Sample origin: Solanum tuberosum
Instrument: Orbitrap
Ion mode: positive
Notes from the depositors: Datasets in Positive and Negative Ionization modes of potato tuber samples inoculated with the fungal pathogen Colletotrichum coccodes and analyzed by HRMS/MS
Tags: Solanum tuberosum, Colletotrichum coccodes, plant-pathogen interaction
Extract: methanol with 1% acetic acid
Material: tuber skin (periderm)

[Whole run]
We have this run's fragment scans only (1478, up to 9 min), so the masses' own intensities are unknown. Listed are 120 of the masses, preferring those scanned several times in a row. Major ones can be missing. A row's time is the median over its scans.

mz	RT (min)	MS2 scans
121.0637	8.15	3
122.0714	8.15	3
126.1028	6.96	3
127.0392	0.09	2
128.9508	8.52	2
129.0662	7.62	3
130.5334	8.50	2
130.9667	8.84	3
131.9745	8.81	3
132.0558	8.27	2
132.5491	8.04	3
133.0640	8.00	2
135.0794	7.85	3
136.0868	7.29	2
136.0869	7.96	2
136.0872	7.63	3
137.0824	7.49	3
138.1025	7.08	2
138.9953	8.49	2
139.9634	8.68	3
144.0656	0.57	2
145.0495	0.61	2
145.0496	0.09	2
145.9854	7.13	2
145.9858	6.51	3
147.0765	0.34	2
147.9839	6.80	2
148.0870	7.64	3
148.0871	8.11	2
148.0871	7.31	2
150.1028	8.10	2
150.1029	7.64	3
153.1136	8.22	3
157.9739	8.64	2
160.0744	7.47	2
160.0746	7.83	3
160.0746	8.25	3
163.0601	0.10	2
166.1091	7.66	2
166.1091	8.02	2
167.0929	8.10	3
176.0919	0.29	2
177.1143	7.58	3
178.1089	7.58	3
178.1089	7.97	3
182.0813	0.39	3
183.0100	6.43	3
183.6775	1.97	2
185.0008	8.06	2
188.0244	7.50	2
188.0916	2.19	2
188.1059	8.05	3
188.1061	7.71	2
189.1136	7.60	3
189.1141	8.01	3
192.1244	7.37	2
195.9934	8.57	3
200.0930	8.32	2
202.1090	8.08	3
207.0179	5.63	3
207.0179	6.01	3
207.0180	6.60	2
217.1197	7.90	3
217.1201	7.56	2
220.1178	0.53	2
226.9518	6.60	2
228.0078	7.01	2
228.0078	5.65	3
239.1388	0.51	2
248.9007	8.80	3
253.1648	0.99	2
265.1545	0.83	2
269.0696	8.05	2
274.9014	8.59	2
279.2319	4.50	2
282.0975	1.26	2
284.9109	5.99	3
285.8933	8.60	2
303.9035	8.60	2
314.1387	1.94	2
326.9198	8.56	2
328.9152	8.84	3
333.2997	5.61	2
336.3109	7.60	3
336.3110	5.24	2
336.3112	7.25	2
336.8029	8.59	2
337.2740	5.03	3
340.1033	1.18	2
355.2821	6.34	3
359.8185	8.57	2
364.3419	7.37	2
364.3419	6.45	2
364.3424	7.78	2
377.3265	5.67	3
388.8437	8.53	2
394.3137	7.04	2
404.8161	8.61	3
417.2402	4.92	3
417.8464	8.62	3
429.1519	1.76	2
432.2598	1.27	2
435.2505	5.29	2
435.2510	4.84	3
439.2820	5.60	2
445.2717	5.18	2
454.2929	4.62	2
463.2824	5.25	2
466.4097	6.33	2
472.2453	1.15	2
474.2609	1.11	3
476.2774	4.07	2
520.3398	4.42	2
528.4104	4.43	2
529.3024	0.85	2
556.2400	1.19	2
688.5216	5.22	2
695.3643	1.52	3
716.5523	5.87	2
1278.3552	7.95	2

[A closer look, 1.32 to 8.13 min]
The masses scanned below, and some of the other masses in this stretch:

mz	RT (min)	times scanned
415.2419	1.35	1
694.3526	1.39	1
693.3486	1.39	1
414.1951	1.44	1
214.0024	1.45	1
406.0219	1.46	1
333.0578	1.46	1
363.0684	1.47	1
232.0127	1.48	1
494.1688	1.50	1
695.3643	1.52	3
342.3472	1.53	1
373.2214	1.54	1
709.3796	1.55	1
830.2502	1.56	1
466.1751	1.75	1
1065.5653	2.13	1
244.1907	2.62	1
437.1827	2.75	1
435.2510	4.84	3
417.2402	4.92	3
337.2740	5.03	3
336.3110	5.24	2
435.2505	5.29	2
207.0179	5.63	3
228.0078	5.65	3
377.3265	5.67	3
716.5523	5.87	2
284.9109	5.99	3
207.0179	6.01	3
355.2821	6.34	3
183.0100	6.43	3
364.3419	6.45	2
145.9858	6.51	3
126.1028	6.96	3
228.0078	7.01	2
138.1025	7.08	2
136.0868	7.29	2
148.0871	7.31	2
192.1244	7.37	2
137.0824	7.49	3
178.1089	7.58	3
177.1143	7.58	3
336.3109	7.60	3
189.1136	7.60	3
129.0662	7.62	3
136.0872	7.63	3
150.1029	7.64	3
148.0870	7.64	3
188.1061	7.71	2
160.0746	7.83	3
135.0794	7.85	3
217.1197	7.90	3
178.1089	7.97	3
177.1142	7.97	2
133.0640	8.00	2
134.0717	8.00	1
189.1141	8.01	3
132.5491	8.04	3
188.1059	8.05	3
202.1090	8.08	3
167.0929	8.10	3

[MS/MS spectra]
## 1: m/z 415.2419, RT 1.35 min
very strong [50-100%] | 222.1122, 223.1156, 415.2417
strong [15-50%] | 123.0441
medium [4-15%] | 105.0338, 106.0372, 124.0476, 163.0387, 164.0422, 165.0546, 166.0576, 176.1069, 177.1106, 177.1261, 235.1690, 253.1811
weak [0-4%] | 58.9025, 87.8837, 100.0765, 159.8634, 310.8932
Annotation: Tentative composition C23H32N3O4+. What was isolated is the M+1 isotope of that ion.

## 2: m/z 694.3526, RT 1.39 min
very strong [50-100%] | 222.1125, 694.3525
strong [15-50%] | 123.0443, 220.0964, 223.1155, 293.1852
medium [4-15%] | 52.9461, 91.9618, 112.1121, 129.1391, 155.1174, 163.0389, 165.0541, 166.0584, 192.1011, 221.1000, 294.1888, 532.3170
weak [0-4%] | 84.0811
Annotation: Likely O=C(C=Cc1ccc(O)c(O)c1)NCCCN(CCCCNCCCNC(=O)CCc1ccc(O)c(O)c1)C(=O)CCc1ccc(O)c(O)c1 (C37H48N4O9, [M+H]+). What was isolated is the M+1 isotope of that ion.

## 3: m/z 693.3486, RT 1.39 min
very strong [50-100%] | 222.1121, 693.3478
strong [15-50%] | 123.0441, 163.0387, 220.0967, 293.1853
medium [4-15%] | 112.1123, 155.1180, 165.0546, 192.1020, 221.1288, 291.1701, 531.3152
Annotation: Likely O=C(C=Cc1ccc(O)c(O)c1)NCCCN(CCCCNCCCNC(=O)CCc1ccc(O)c(O)c1)C(=O)CCc1ccc(O)c(O)c1 (C37H48N4O9, [M+H]+). Class: Phenols.
Structure candidates for C37H48N4O9 [M+H]+, most likely first:
  O=C(C=Cc1ccc(O)c(O)c1)NCCCN(CCCCNCCCNC(=O)CCc1ccc(O)c(O)c1)C(=O)CCc1ccc(O)c(O)c1 (0.76)
  other (0.24)
Assigned peaks:
  m/z 693.3478 precursor
  m/z 293.1853 C16H25N2O3+ from *CCCCNCCCNC(=O)CCc1ccc(O)c(O)c1
  m/z 291.1701 C16H23N2O3+
  m/z 222.1121 C12H16NO3+
  m/z 221.1288 C12H17N2O2+
  m/z 220.0967 C12H14NO3+
  m/z 192.1020 C11H14NO2+
  m/z 165.0546 C9H9O3+
  m/z 163.0387 C9H7O3+ caffeoyl acylium
  m/z 155.1180 C8H15N2O+
  m/z 123.0441 C7H7O2+ from *Cc1ccc(O)c(O)c1
  m/z 112.1123 C7H14N+

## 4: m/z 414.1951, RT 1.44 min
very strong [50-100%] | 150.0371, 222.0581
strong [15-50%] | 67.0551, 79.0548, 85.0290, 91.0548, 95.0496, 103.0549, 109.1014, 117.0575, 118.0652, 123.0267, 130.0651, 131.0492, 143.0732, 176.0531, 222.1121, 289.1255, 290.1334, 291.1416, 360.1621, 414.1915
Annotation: Candidate ion formulas, none certain: C20H32NO6S+, score 0.64. Assuming C20H32NO6S+: peaks explained: 360.1621 C20H26NO3S+, 291.1416 C17H23O2S+, 289.1255 C17H21O2S+, 222.1121 C12H16NO3+, 222.0581 C11H12NO2S+, 176.0531 C10H10NS+, 150.0371 C8H8NS+, 131.0492 C9H7O+, 130.0651 C9H8N+, 123.0267 C7H7S+, 118.0652 C8H8N+, 109.1014 C8H13+, 103.0549 C8H7+, 95.0496 C6H7O+, 91.0548 C7H7+, 85.0290 C4H5O2+, 79.0548 C6H7+, 67.0551 C5H7+.

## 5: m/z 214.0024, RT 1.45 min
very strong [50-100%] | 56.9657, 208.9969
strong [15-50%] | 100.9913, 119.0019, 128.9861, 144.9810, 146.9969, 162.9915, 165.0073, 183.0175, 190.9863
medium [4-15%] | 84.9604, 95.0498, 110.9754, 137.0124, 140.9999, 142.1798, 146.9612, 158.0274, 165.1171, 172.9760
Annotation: Likely calcium adduct ion: CaC6H8NO5+.

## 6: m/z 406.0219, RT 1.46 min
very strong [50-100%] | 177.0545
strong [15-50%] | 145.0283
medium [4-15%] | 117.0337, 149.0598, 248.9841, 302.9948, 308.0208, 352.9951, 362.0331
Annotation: No confident match or formula.

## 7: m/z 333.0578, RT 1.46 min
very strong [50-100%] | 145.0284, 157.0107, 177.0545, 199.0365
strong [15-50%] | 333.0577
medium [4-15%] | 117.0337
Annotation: Likely feruloyl malate, COc1cc(C=CC(=O)OC(CC(=O)O)C(=O)O)ccc1O (C14H14O8, [M+Na]+).
Structure candidates for C14H14O8 [M+Na]+, most likely first:
  feruloyl malate, COc1cc(C=CC(=O)OC(CC(=O)O)C(=O)O)ccc1O (0.83)
  other (0.17)
Assigned peaks:
  m/z 333.0577 precursor
  m/z 199.0365 C10H8NaO3+
  m/z 177.0545 C10H9O3+ feruloyl acylium
  m/z 157.0107 C4H6NaO5+
  m/z 145.0284 C9H5O2+
  m/z 117.0337 C8H5O+

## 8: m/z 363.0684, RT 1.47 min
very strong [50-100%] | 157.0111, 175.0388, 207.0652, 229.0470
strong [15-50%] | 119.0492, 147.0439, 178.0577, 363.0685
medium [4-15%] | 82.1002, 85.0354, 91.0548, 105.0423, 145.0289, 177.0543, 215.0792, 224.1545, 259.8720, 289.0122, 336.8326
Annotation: Tentatively Sinapoyl malate, COc1cc(C=CC(=O)OC(CC(=O)O)C(=O)O)cc(OC)c1O (C15H16O9, [M+Na]+).
Structure candidates for C15H16O9 [M+Na]+, most likely first:
  Sinapoyl malate, COc1cc(C=CC(=O)OC(CC(=O)O)C(=O)O)cc(OC)c1O (0.68)
  other (0.32)
Assigned peaks:
  m/z 363.0685 precursor
  m/z 229.0470 C11H10NaO4+
  m/z 207.0652 C11H11O4+
  m/z 177.0543 C10H9O3+
  m/z 175.0388 C10H7O3+
  m/z 157.0111 C4H6NaO5+
  m/z 147.0439 C9H7O2+
  m/z 145.0289 C9H5O2+
  m/z 119.0492 C8H7O+
  m/z 91.0548 C7H7+

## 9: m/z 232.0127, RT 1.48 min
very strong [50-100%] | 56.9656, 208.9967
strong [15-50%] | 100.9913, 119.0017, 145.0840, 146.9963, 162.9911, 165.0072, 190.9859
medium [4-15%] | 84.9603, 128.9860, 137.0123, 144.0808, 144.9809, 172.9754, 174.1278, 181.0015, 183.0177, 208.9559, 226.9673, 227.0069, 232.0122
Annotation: Likely calcium adduct ion: CaC6H10NO6+.

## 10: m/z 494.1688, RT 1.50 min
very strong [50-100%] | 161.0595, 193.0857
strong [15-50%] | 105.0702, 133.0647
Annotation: C20H32NO11S+; most likely C20H28O11S as [M+NH4]+. No structure assigned. This ion alone may not settle the call.
Assigned peaks:
  m/z 193.0857 C11H13O3+
  m/z 161.0595 C10H9O2+
  m/z 133.0647 C9H9O+
  m/z 105.0702 C8H9+

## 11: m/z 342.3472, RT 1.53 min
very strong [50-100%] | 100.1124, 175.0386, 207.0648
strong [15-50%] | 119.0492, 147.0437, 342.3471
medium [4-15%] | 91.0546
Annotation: Low-mass fragments fit 100.1124 C6H14N+, 91.0546 C7H7+.

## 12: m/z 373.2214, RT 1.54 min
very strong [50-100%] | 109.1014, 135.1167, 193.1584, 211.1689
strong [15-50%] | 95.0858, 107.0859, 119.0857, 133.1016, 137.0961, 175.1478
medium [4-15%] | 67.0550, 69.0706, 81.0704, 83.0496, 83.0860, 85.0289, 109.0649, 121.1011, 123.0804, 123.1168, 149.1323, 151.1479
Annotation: C19H33O7+; most likely C19H32O7 as [M+H]+. No structure assigned. Class: Fatty Acyls.
Structure candidates for C19H32O7 [M+H]+, most likely first:
  CC1=CC(=O)CC(C)(C)C1CCC(C)OC1OC(CO)C(O)C(O)C1O (0.12)
  other (0.88)
Assigned peaks:
  m/z 211.1689 C13H23O2+
  m/z 193.1584 C13H21O+
  m/z 175.1478 C13H19+
  m/z 151.1479 C11H19+
  m/z 149.1323 C11H17+
  m/z 137.0961 C9H13O+
  m/z 135.1167 C10H15+
  m/z 133.1016 C10H13+
  m/z 123.1168 C9H15+
  m/z 123.0804 C8H11O+
  m/z 121.1011 C9H13+
  m/z 119.0857 C9H11+
  m/z 109.1014 C8H13+
  m/z 109.0649 C7H9O+
  m/z 107.0859 C8H11+
  m/z 95.0858 C7H11+
  m/z 85.0289 C4H5O2+
  m/z 83.0860 C6H11+
  m/z 83.0496 C5H7O+
  m/z 81.0704 C6H9+
  m/z 69.0706 C5H9+
  m/z 67.0550 C5H7+

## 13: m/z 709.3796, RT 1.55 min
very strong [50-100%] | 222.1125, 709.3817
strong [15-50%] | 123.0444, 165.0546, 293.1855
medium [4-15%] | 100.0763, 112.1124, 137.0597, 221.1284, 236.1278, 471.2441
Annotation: C38H53N4O9+; most likely C38H52N4O9 as [M+H]+. No structure assigned.
Assigned peaks:
  m/z 709.3817 precursor
  m/z 471.2441 C21H35N4O8+
  m/z 293.1855 C16H25N2O3+
  m/z 236.1278 C13H18NO3+
  m/z 222.1125 C12H16NO3+
  m/z 221.1284 C12H17N2O2+
  m/z 165.0546 C9H9O3+
  m/z 137.0597 C8H9O2+
  m/z 123.0444 C7H7O2+
  m/z 112.1124 C7H14N+
  m/z 100.0763 C5H10NO+

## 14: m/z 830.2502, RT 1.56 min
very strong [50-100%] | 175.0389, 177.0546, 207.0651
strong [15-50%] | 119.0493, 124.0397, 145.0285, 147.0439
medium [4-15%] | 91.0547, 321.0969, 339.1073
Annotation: Tentative composition C39H44NO19+.
Assigned peaks:
  m/z 339.1073 C16H19O8+
  m/z 321.0969 C16H17O7+
  m/z 207.0651 C11H11O4+
  m/z 177.0546 C10H9O3+
  m/z 175.0389 C10H7O3+
  m/z 147.0439 C9H7O2+
  m/z 145.0285 C9H5O2+
  m/z 124.0397 C6H6NO2+
  m/z 119.0493 C8H7O+
  m/z 91.0547 C7H7+

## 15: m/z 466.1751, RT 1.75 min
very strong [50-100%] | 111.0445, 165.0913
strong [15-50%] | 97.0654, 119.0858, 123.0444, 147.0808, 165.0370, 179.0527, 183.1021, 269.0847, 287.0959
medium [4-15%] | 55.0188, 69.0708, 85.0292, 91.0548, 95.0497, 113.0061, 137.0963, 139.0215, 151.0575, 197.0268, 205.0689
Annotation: Low-mass fragments fit 137.0963 C9H13O+, 123.0444 C7H7O2+, 119.0858 C9H11+, 111.0445 C6H7O2+, 97.0654 C6H9O+, 95.0497 C6H7O+, 91.0548 C7H7+, 85.0292 C4H5O2+.

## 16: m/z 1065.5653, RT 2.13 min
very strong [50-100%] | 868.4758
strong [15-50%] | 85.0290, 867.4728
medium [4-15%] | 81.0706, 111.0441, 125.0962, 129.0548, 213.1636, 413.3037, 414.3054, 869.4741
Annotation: Ion formula C51H86NO22+; adduct and structure open. Class: Steroids and steroid derivatives. What was isolated is the M+1 isotope of that ion.

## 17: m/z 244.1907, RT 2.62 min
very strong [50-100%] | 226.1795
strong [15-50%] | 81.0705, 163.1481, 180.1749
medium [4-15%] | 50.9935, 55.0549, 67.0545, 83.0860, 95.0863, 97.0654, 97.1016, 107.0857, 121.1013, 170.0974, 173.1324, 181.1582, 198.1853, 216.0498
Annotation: C13H26NO3+; most likely C13H25NO3 as [M+H]+. No structure assigned.
Structure candidates for C13H25NO3 [M+H]+, most likely first:
  13-amino-13-oxotridecanoic acid, NC(=O)CCCCCCCCCCCC(=O)O (in silico) (0.21)
  other (0.79)
Assigned peaks:
  m/z 198.1853 C12H24NO+
  m/z 181.1582 C12H21O+
  m/z 180.1749 C12H22N+
  m/z 173.1324 C13H17+
  m/z 163.1481 C12H19+
  m/z 121.1013 C9H13+
  m/z 107.0857 C8H11+
  m/z 97.1016 C7H13+
  m/z 97.0654 C6H9O+
  m/z 95.0863 C7H11+
  m/z 83.0860 C6H11+
  m/z 81.0705 C6H9+
  m/z 67.0545 C5H7+
  m/z 55.0549 C4H7+

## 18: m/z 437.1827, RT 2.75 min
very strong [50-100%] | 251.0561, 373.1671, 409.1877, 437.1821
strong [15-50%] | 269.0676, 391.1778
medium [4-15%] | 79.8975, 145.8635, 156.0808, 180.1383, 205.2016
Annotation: Precursor loses CO to 409.1877, CH2O2 to 391.1778, CH2O2 + H2O to 373.1671. Low-mass fragments fit 156.0808 C11H10N+. Candidate ion formulas, none certain: C23H25N4O5+, score 0.46.

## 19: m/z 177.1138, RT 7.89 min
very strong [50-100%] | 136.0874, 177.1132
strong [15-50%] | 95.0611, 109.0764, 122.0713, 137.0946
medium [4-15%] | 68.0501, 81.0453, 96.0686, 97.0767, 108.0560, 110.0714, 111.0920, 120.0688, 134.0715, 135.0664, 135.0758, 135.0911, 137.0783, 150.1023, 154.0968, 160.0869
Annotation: Ion formula C9H13N4+; adduct and structure open.
Assigned peaks:
  m/z 177.1132 precursor
  m/z 160.0869 C9H10N3+
  m/z 150.1023 C8H12N3+
  m/z 137.0946 C7H11N3+•
  m/z 136.0874 C7H10N3+
  m/z 135.0911 C8H11N2+
  m/z 135.0664 C6H7N4+
  m/z 134.0715 C7H8N3+
  m/z 122.0713 C6H8N3+
  m/z 111.0920 C6H11N2+
  m/z 110.0714 C5H8N3+
  m/z 109.0764 C6H9N2+
  m/z 108.0560 C5H6N3+
  m/z 97.0767 C5H9N2+
  m/z 95.0611 C5H7N2+
  m/z 81.0453 C4H5N2+
  m/z 68.0501 C4H6N+

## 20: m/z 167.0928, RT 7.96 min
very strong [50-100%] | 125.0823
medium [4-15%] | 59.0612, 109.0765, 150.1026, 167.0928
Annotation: C7H11N4O+; most likely C7H10N4O as [M+H]+. No structure assigned. Class: Organonitrogen compounds.
Structure candidates for C7H10N4O [M+H]+, most likely first:
  CC(=O)Nc1nc(C)nc(C)n1 (in silico) (0.06)
  CC(=O)Nc1nnc(C)c(C)n1 (in silico) (0.05)
  N-[6-(methylamino)pyrimidin-4-yl]acetamide, CNc1cc(NC(C)=O)ncn1 (0.04)
  other (0.85)
Assigned peaks:
  m/z 167.0928 precursor
  m/z 125.0823 C5H9N4+
  m/z 109.0765 C6H9N2+
  m/z 59.0612 C2H7N2+

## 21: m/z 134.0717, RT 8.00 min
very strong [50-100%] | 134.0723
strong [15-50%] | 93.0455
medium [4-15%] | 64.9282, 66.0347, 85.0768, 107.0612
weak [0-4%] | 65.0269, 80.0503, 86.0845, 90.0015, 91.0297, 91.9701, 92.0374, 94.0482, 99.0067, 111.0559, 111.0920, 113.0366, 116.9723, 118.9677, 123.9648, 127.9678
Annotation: Ion formula C7H8N3+; adduct and structure open.
Assigned peaks:
  m/z 134.0723 precursor
  m/z 107.0612 C6H7N2+
  m/z 93.0455 C5H5N2+
  m/z 91.0297 C5H3N2+
  m/z 80.0503 C5H6N+
  m/z 66.0347 C4H4N+

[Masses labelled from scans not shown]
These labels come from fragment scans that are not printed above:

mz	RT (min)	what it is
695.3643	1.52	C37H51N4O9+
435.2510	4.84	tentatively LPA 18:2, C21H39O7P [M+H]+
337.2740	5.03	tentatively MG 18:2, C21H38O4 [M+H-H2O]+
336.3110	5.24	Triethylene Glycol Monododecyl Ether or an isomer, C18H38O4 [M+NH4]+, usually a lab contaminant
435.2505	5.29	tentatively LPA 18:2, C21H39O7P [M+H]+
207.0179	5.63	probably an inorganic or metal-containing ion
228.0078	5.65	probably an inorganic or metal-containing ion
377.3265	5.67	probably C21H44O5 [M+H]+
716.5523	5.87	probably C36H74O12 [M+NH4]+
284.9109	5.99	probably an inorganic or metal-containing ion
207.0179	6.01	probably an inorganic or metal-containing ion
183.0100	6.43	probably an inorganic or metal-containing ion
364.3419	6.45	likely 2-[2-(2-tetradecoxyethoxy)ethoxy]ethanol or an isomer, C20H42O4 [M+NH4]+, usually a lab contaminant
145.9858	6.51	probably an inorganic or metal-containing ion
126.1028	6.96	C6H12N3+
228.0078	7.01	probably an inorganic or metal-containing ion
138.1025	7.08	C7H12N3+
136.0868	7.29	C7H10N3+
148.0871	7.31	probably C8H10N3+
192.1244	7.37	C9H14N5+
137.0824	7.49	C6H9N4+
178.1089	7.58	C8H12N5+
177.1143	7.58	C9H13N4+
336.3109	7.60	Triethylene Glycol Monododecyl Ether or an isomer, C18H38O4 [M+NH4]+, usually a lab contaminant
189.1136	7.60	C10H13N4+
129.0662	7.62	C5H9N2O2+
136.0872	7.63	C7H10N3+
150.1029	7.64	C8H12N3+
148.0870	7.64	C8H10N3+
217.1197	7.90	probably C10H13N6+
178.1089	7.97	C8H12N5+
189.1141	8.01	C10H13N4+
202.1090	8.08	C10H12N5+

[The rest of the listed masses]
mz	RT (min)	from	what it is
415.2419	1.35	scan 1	perhaps an isotope peak of C23H32N3O4+
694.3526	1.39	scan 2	perhaps an isotope peak of C37H49N4O9+
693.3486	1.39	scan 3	likely O=C(C=Cc1ccc(O)c(O)c1)NCCCN(CCCCNCCCNC(=O)CCc1ccc(O)c(O)c1)C(=O)CCc1ccc(O)c(O)c1, C37H48N4O9 [M+H]+
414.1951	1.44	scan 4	unknown
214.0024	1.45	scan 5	probably a calcium adduct ion
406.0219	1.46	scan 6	unknown
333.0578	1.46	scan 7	likely feruloyl malate, C14H14O8 [M+Na]+
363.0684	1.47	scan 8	tentatively Sinapoyl malate, C15H16O9 [M+Na]+
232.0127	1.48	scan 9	probably a calcium adduct ion
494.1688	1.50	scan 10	probably C20H28O11S [M+NH4]+
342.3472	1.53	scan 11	unknown
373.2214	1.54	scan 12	probably C19H32O7 [M+H]+
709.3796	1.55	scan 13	probably C38H52N4O9 [M+H]+
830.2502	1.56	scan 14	tentatively C39H44NO19+
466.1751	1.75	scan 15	unknown
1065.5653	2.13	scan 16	perhaps an isotope peak of C51H86NO22+
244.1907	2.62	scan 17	probably C13H25NO3 [M+H]+
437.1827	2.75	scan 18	unknown
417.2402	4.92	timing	probably [M+H-H2O]+ of the molecule that gives 435.2510 (tentatively LPA 18:2)
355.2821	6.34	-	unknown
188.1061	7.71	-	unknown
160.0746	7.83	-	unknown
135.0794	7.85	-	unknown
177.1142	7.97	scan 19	C9H13N4+
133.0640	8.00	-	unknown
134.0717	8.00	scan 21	C7H8N3+
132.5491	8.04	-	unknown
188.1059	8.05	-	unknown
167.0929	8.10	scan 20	probably C7H10N4O [M+H]+

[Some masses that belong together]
- At 4.84 min, 2 masses probably come from one molecule, tentatively LPA 18:2 (C21H39O7P): 435.2510 [M+H]+ and 417.2402 [M+H-H2O]+.